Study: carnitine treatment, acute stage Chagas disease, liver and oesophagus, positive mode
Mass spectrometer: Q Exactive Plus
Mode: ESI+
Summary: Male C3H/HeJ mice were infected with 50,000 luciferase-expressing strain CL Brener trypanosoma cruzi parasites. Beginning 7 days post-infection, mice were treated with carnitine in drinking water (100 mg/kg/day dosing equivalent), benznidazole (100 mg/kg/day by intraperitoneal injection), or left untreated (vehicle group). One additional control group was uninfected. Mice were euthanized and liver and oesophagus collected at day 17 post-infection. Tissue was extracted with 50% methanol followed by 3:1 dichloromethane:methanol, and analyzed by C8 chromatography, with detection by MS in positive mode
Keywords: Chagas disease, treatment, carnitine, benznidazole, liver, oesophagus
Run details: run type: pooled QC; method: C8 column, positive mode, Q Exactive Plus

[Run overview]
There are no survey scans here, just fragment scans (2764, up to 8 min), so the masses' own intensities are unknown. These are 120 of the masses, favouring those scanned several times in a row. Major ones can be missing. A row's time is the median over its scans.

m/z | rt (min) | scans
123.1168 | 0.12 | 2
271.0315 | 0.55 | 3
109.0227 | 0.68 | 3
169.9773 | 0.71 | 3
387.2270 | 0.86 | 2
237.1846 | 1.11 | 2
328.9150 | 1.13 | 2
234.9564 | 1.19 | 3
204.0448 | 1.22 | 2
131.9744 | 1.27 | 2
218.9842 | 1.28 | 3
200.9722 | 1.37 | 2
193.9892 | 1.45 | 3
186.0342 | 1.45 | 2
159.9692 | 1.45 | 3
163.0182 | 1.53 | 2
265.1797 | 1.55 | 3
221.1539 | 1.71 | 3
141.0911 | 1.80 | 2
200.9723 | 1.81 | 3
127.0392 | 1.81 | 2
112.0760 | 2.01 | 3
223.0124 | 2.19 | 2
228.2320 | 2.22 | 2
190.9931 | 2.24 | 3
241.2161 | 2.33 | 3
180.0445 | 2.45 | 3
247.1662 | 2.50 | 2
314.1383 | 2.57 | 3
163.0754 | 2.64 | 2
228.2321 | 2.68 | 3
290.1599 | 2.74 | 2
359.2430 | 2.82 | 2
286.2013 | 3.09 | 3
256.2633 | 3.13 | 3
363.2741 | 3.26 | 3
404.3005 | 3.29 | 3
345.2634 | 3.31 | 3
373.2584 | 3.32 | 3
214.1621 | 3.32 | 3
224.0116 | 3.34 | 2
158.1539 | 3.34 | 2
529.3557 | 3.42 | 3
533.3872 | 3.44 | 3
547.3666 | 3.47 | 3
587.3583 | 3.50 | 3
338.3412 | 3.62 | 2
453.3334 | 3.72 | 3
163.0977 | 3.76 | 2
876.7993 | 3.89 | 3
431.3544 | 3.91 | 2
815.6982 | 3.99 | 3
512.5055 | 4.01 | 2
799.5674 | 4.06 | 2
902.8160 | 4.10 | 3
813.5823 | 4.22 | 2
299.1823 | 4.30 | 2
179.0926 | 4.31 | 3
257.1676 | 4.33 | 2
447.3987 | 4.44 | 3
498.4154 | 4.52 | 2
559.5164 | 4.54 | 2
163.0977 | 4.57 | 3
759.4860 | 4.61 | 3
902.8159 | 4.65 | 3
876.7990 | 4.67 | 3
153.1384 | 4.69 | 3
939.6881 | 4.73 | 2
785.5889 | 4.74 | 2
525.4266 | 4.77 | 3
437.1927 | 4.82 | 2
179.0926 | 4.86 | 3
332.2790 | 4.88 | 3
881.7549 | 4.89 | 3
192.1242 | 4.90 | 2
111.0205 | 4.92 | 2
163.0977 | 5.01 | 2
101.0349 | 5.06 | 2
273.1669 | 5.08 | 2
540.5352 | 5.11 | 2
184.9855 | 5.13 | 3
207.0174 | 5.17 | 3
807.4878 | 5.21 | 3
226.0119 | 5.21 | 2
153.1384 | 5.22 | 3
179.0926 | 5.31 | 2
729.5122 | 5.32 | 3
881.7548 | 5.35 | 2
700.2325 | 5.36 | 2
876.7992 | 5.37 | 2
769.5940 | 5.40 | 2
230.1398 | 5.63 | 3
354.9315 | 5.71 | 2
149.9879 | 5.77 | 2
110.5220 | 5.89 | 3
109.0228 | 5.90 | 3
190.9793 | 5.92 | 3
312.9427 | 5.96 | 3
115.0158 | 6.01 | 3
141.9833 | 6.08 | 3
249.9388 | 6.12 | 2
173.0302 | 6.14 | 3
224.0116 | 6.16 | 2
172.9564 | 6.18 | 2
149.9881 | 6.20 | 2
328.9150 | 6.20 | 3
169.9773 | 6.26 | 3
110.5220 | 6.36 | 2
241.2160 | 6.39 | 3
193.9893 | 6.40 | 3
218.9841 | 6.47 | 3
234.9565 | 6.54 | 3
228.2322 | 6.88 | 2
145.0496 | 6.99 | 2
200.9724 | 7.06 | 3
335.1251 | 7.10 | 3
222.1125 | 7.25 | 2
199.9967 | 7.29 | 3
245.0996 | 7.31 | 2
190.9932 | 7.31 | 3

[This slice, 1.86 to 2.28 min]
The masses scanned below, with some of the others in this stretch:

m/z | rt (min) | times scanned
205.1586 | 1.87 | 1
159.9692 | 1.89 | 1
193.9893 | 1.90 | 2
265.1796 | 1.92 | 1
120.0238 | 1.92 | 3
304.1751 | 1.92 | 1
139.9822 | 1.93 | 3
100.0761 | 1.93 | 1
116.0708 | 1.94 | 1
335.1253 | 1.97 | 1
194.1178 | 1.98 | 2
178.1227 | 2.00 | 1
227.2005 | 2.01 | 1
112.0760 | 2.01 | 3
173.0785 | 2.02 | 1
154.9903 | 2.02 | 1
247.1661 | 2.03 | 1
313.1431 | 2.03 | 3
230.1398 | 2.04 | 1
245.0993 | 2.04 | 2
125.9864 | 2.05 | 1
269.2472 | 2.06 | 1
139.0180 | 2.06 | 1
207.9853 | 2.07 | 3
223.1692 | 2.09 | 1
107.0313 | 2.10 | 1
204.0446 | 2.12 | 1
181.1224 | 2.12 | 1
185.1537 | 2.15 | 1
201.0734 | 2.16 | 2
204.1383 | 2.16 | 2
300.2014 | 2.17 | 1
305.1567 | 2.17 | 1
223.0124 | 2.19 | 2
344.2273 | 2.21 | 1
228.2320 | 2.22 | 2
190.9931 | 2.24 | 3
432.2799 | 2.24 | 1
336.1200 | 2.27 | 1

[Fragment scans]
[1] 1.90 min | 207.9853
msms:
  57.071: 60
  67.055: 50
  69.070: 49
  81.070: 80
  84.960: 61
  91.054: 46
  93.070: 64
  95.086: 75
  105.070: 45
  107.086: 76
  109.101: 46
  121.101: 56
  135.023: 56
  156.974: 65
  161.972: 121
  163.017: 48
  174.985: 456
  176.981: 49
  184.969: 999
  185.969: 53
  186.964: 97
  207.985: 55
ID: Unassigned.

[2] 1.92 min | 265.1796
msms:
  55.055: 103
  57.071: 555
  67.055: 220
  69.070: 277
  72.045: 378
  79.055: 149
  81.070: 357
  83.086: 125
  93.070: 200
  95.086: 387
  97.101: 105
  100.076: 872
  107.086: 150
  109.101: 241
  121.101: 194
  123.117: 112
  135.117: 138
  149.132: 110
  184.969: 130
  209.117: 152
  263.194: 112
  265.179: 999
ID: Ion formula probably C16H25O3+. The call may need more than this one scan.
Annotated peaks:
265.179: C16H25O3+ (precursor)
209.117: C12H17O3+ loss of C4H8
149.132: C11H17+
135.117: C10H15+
123.117: C9H15+
121.101: C9H13+
109.101: C8H13+
107.086: C8H11+
97.101: C7H13+
95.086: C7H11+
93.070: C7H9+
83.086: C6H11+
81.070: C6H9+
79.055: C6H7+
69.070: C5H9+
67.055: C5H7+
57.071: C4H9+
55.055: C4H7+

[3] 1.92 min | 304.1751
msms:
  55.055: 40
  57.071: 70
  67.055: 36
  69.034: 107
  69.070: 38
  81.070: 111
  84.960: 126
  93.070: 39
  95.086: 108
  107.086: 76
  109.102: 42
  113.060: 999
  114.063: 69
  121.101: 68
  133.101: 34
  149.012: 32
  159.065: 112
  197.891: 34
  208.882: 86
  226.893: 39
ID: [M+NH4]+ of C14H22O6; best candidate, uncertain: C=C(C)C(=O)OCCOCCOCCOC(=O)C(=C)C.
Candidates for C14H22O6 [M+NH4]+, with the chance of each:
C=C(C)C(=O)OCCOCCOCCOC(=O)C(=C)C: 0.52
not listed: 0.48
Annotated peaks:
159.065: C7H11O4+
121.101: C9H13+
113.060: C6H9O2+
109.102: C8H13+
107.086: C8H11+
95.086: C7H11+
81.070: C6H9+
69.034: C4H5O+
57.071: C4H9+

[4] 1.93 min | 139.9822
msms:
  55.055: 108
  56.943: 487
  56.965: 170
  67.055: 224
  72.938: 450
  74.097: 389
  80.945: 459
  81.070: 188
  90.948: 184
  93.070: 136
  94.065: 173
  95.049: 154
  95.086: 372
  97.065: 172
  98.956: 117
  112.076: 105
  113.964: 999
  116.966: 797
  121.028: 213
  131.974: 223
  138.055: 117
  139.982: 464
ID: Reads as inorganic or metal-containing ion.

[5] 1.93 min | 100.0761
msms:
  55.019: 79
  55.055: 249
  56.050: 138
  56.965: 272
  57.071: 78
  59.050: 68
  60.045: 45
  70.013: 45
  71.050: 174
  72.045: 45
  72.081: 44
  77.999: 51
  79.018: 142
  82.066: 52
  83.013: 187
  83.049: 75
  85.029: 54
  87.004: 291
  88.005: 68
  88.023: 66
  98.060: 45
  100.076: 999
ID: C5H10NO+; most likely C5H9NO as [M+H]+. No structure assigned.

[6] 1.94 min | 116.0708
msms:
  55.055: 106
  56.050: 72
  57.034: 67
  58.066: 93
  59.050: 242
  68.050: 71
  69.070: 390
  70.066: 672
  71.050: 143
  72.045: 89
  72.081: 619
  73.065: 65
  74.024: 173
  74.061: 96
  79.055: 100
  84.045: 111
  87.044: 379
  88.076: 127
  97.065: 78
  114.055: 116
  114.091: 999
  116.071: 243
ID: C5H10NO2+; most likely C5H9NO2 as [M+H]+. No structure assigned.
Candidates for C5H9NO2 [M+H]+, with the chance of each:
Allylglycine, C=CCC(N)C(=O)O: 0.06
Proline, O=C(O)C1CCCN1: 0.06
not listed: 0.88
Annotated peaks:
116.071: C5H10NO2+ (precursor)
88.076: C4H10NO+ loss of CO
87.044: C4H7O2+ loss of CH3N
84.045: C4H6NO+ loss of CH4O
74.061: C3H8NO+ loss of C2H2O
74.024: C2H4NO2+ loss of C3H6
73.065: C4H9O+ loss of HNCO
72.081: C4H10N+ loss of CO2
72.045: C3H6NO+ loss of C2H4O
71.050: C4H7O+ loss of CH3NO
70.066: C4H8N+ loss of CH2O2
68.050: C4H6N+ loss of CH4O2
59.050: C3H7O+ loss of C2H3NO
58.066: C3H8N+ loss of C2H2O2
57.034: C3H5O+ loss of C2H5NO
56.050: C3H6N+ loss of C2H4O2
55.055: C4H7+ loss of CH3NO2

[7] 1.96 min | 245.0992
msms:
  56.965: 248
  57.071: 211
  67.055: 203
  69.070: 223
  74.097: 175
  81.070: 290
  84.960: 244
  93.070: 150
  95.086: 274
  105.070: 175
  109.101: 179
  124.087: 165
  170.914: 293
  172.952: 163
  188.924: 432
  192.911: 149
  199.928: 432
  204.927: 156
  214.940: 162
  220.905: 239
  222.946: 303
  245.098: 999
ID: Ion formula probably C9H18NaO6+. This ion alone may not settle the call.

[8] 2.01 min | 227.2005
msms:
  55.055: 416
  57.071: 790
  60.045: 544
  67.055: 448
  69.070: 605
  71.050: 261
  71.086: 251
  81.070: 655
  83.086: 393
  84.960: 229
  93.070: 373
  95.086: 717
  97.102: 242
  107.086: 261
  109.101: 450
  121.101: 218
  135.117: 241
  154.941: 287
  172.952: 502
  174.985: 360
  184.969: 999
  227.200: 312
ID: C14H27O2+; most likely C14H26O2 as [M+H]+. No structure assigned.
Annotated peaks:
227.200: C14H27O2+ (precursor)
121.101: C9H13+
109.101: C8H13+
107.086: C8H11+
97.102: C7H13+
95.086: C7H11+
93.070: C7H9+
83.086: C6H11+
81.070: C6H9+
71.086: C5H11+
71.050: C4H7O+
69.070: C5H9+
67.055: C5H7+
57.071: C4H9+
55.055: C4H7+

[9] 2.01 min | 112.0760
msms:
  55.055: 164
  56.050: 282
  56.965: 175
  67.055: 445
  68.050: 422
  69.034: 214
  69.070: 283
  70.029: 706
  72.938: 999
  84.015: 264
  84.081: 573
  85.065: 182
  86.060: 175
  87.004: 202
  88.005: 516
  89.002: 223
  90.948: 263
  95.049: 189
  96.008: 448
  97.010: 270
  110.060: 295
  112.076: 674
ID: Ion formula probably C6H10NO+. This ion alone may not settle the call.
Annotated peaks:
112.076: C6H10NO+ (precursor)
95.049: C6H7O+ loss of NH3
86.060: C4H8NO+ loss of C2H2
85.065: C5H9O+ loss of HCN
84.081: C5H10N+ loss of CO
70.029: C3H4NO+ loss of C3H6
69.070: C5H9+ loss of HNCO
69.034: C4H5O+ loss of C2H5N
68.050: C4H6N+ loss of C2H4O
67.055: C5H7+ loss of CH3NO
56.050: C3H6N+ loss of C3H4O
55.055: C4H7+ loss of C2H3NO

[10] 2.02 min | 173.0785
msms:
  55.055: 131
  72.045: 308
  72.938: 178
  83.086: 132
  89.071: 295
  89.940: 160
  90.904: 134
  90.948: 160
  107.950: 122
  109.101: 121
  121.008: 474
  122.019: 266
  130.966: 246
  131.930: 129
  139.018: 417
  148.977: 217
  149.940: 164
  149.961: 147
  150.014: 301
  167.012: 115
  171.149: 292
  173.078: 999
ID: No annotation.

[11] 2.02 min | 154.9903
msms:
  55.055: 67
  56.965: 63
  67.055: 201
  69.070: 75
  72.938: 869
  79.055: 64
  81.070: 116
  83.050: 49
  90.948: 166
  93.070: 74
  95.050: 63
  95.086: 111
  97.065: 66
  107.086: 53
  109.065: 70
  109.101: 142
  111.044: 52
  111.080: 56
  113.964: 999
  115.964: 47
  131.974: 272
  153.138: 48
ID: Likely iron adduct ion: FeC4H7N2O+.

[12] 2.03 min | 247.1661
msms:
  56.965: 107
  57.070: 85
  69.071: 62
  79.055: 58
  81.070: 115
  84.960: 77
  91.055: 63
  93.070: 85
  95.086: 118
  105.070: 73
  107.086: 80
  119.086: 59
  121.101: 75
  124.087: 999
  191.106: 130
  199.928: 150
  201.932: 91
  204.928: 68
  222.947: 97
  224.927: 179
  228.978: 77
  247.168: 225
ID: Ion formula probably C12H19N6+. The call may need more than this one scan.
Annotated peaks:
247.168: C12H19N6+ (precursor)
124.087: C6H10N3+
107.086: C8H11+
105.070: C8H9+
95.086: C7H11+
93.070: C7H9+
91.055: C7H7+
81.070: C6H9+
79.055: C6H7+
69.071: C5H9+
57.070: C4H9+

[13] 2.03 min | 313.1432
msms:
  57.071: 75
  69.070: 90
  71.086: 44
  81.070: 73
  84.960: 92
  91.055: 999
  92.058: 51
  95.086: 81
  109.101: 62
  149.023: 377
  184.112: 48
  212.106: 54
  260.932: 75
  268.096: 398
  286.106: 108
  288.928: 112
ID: Likely Benzyl butyl phthalate, CCCCOC(=O)c1ccccc1C(=O)OCc1ccccc1 or a close isomer (C19H20O4, [M+H]+). Likely class: Benzene and substituted derivatives.
Candidates for C19H20O4 [M+H]+, with the chance of each:
Benzyl butyl phthalate, CCCCOC(=O)c1ccccc1C(=O)OCc1ccccc1: 0.24
not listed: 0.76
Annotated peaks:
149.023: C8H5O3+
109.101: C8H13+
95.086: C7H11+
91.055: C7H7+
81.070: C6H9+
71.086: C5H11+
69.070: C5H9+
57.071: C4H9+

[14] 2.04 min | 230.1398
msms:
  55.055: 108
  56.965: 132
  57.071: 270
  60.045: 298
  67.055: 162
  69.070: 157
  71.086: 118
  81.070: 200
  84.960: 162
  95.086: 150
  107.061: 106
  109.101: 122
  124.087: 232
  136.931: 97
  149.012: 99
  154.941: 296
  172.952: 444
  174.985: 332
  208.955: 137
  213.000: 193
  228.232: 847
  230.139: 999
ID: Ion formula probably C12H16N5+. The call may need more than this one scan.

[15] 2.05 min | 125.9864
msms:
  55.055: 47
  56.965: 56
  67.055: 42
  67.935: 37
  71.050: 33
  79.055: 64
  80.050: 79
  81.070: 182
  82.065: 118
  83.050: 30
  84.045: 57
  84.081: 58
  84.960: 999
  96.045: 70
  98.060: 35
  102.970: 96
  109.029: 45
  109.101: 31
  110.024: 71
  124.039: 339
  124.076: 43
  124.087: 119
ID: Not annotated.

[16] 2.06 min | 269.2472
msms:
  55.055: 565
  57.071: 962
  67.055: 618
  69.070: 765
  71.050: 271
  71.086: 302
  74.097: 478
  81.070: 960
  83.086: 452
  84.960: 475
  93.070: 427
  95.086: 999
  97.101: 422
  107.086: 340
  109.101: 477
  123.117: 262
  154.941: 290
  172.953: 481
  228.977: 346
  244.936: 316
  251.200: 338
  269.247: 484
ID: C17H33O2+; most likely C17H32O2 as [M+H]+. No structure assigned.
Annotated peaks:
269.247: C17H33O2+ (precursor)
123.117: C9H15+
109.101: C8H13+
107.086: C8H11+
97.101: C7H13+
95.086: C7H11+
93.070: C7H9+
83.086: C6H11+
81.070: C6H9+
71.086: C5H11+
71.050: C4H7O+
69.070: C5H9+
67.055: C5H7+
57.071: C4H9+
55.055: C4H7+

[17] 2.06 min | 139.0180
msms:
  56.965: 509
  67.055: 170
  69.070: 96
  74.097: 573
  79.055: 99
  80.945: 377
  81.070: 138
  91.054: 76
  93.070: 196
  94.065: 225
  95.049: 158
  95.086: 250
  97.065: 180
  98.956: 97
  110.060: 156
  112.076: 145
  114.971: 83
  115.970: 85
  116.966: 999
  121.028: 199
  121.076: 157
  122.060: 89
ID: Reads as inorganic or metal-containing ion. This scan alone may not settle the call.

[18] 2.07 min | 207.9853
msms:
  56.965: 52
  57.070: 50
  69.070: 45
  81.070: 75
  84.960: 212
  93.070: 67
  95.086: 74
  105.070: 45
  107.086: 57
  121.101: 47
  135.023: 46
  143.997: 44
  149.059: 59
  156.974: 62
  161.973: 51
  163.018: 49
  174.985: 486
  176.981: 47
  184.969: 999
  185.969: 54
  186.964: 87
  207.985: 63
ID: Reads as inorganic or metal-containing ion. This scan alone may not settle the call.

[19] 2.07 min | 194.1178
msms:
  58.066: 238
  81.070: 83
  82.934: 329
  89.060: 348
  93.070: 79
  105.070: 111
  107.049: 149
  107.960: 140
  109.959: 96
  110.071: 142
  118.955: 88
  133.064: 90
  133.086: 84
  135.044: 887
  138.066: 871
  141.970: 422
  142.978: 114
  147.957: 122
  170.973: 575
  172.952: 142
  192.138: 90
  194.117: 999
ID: C11H16NO2+; most likely C11H15NO2 as [M+H]+. No structure assigned.

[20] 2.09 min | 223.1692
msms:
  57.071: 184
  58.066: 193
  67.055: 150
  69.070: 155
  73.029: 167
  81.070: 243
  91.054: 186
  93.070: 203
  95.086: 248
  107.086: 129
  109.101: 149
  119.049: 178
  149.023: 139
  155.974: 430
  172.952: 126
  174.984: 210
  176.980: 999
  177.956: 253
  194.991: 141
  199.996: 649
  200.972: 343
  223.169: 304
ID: Ion formula probably C14H23O2+. Much of the strong signal is not assigned to this ion.

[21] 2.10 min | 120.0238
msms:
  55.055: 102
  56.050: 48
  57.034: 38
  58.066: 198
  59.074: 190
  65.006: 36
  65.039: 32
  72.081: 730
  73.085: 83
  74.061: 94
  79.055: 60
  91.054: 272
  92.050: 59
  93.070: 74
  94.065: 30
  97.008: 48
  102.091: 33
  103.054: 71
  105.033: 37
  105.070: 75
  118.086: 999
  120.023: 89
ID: Low-mass fragments fit 55.055 C4H7+.

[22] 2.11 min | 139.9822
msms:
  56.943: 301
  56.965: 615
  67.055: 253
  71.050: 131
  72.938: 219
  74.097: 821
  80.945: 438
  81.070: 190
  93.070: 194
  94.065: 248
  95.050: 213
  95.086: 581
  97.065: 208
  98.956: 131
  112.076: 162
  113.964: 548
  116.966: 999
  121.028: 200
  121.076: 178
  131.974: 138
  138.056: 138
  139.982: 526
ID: Reads as inorganic or metal-containing ion. This scan alone may not settle the call.

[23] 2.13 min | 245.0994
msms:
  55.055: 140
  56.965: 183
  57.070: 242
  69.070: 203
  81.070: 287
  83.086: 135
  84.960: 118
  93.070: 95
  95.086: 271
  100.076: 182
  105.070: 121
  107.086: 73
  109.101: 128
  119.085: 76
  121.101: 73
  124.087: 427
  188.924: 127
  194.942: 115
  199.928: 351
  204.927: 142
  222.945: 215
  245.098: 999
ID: Low-mass fragments fit 124.087 C6H10N3+, 121.101 C9H13+, 119.085 C9H11+, 107.086 C8H11+, 105.070 C8H9+, 100.076 C5H10NO+, 95.086 C7H11+, 93.070 C7H9+, 83.086 C6H11+, 81.070 C6H9+, 69.070 C5H9+, 57.070 C4H9+, 55.055 C4H7+.

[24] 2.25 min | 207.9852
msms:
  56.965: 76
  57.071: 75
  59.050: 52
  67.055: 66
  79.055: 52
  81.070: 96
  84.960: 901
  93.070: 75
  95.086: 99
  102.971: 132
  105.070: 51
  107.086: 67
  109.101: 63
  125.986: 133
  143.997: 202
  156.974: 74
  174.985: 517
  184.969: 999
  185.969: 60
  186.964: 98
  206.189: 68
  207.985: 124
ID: Reads as inorganic or metal-containing ion.

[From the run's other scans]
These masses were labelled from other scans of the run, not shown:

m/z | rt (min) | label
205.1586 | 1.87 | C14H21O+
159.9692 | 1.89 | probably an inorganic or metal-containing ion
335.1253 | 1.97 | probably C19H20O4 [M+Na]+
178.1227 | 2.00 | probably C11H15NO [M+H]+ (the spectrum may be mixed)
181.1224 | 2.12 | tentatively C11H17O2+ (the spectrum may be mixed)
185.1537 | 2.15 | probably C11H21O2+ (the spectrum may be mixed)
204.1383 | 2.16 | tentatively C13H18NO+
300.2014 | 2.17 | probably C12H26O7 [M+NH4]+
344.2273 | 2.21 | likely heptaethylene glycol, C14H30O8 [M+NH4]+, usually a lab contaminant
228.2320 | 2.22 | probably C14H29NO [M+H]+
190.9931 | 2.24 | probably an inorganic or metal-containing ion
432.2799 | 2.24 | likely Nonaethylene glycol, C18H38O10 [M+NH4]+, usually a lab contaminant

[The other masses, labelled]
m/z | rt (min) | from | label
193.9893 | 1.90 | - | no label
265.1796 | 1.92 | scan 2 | tentatively C16H25O3+
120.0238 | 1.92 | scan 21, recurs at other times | no label (perhaps background, or a peak's tail)
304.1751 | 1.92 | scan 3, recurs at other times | tentatively C=C(C)C(=O)OCCOCCOCCOC(=O)C(=C)C, C14H22O6 [M+NH4]+, usually a lab contaminant (perhaps background, or a peak's tail)
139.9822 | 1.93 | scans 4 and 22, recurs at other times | probably an inorganic or metal-containing ion (perhaps background, or a peak's tail)
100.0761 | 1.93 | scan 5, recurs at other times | probably C5H9NO [M+H]+ (perhaps background, or a peak's tail)
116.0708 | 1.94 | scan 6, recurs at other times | probably C5H9NO2 [M+H]+ (perhaps background, or a peak's tail)
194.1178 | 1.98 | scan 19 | probably C11H15NO2 [M+H]+
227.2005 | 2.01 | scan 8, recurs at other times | probably C14H26O2 [M+H]+ (perhaps background, or a peak's tail)
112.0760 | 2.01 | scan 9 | tentatively C6H10NO+
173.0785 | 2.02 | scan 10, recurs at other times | no label (perhaps background, or a peak's tail)
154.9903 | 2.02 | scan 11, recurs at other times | probably an iron adduct ion (perhaps background, or a peak's tail)
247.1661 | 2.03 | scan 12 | tentatively C12H19N6+
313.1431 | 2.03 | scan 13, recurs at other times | likely Benzyl butyl phthalate or an isomer, C19H20O4 [M+H]+, usually a lab contaminant (perhaps background, or a peak's tail)
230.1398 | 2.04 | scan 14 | tentatively C12H16N5+
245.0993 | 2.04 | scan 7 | tentatively C9H18NaO6+
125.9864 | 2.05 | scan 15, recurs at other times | no label (perhaps background, or a peak's tail)
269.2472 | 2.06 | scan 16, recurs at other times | probably C17H32O2 [M+H]+ (perhaps background, or a peak's tail)
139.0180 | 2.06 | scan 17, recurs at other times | probably an inorganic or metal-containing ion (perhaps background, or a peak's tail)
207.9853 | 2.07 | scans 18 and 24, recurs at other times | probably an inorganic or metal-containing ion (perhaps background, or a peak's tail)
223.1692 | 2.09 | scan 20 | tentatively C14H23O2+ (the spectrum may be mixed)
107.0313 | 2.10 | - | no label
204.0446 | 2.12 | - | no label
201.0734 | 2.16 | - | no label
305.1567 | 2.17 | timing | probably [M+Na]+ of the molecule that gives 300.2014 (C12H26O7)
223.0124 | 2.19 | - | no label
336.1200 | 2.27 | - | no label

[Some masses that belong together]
- At 2.17 min, 2 masses probably come from one molecule, C12H26O7: 300.2014 [M+NH4]+ and 305.1567 [M+Na]+.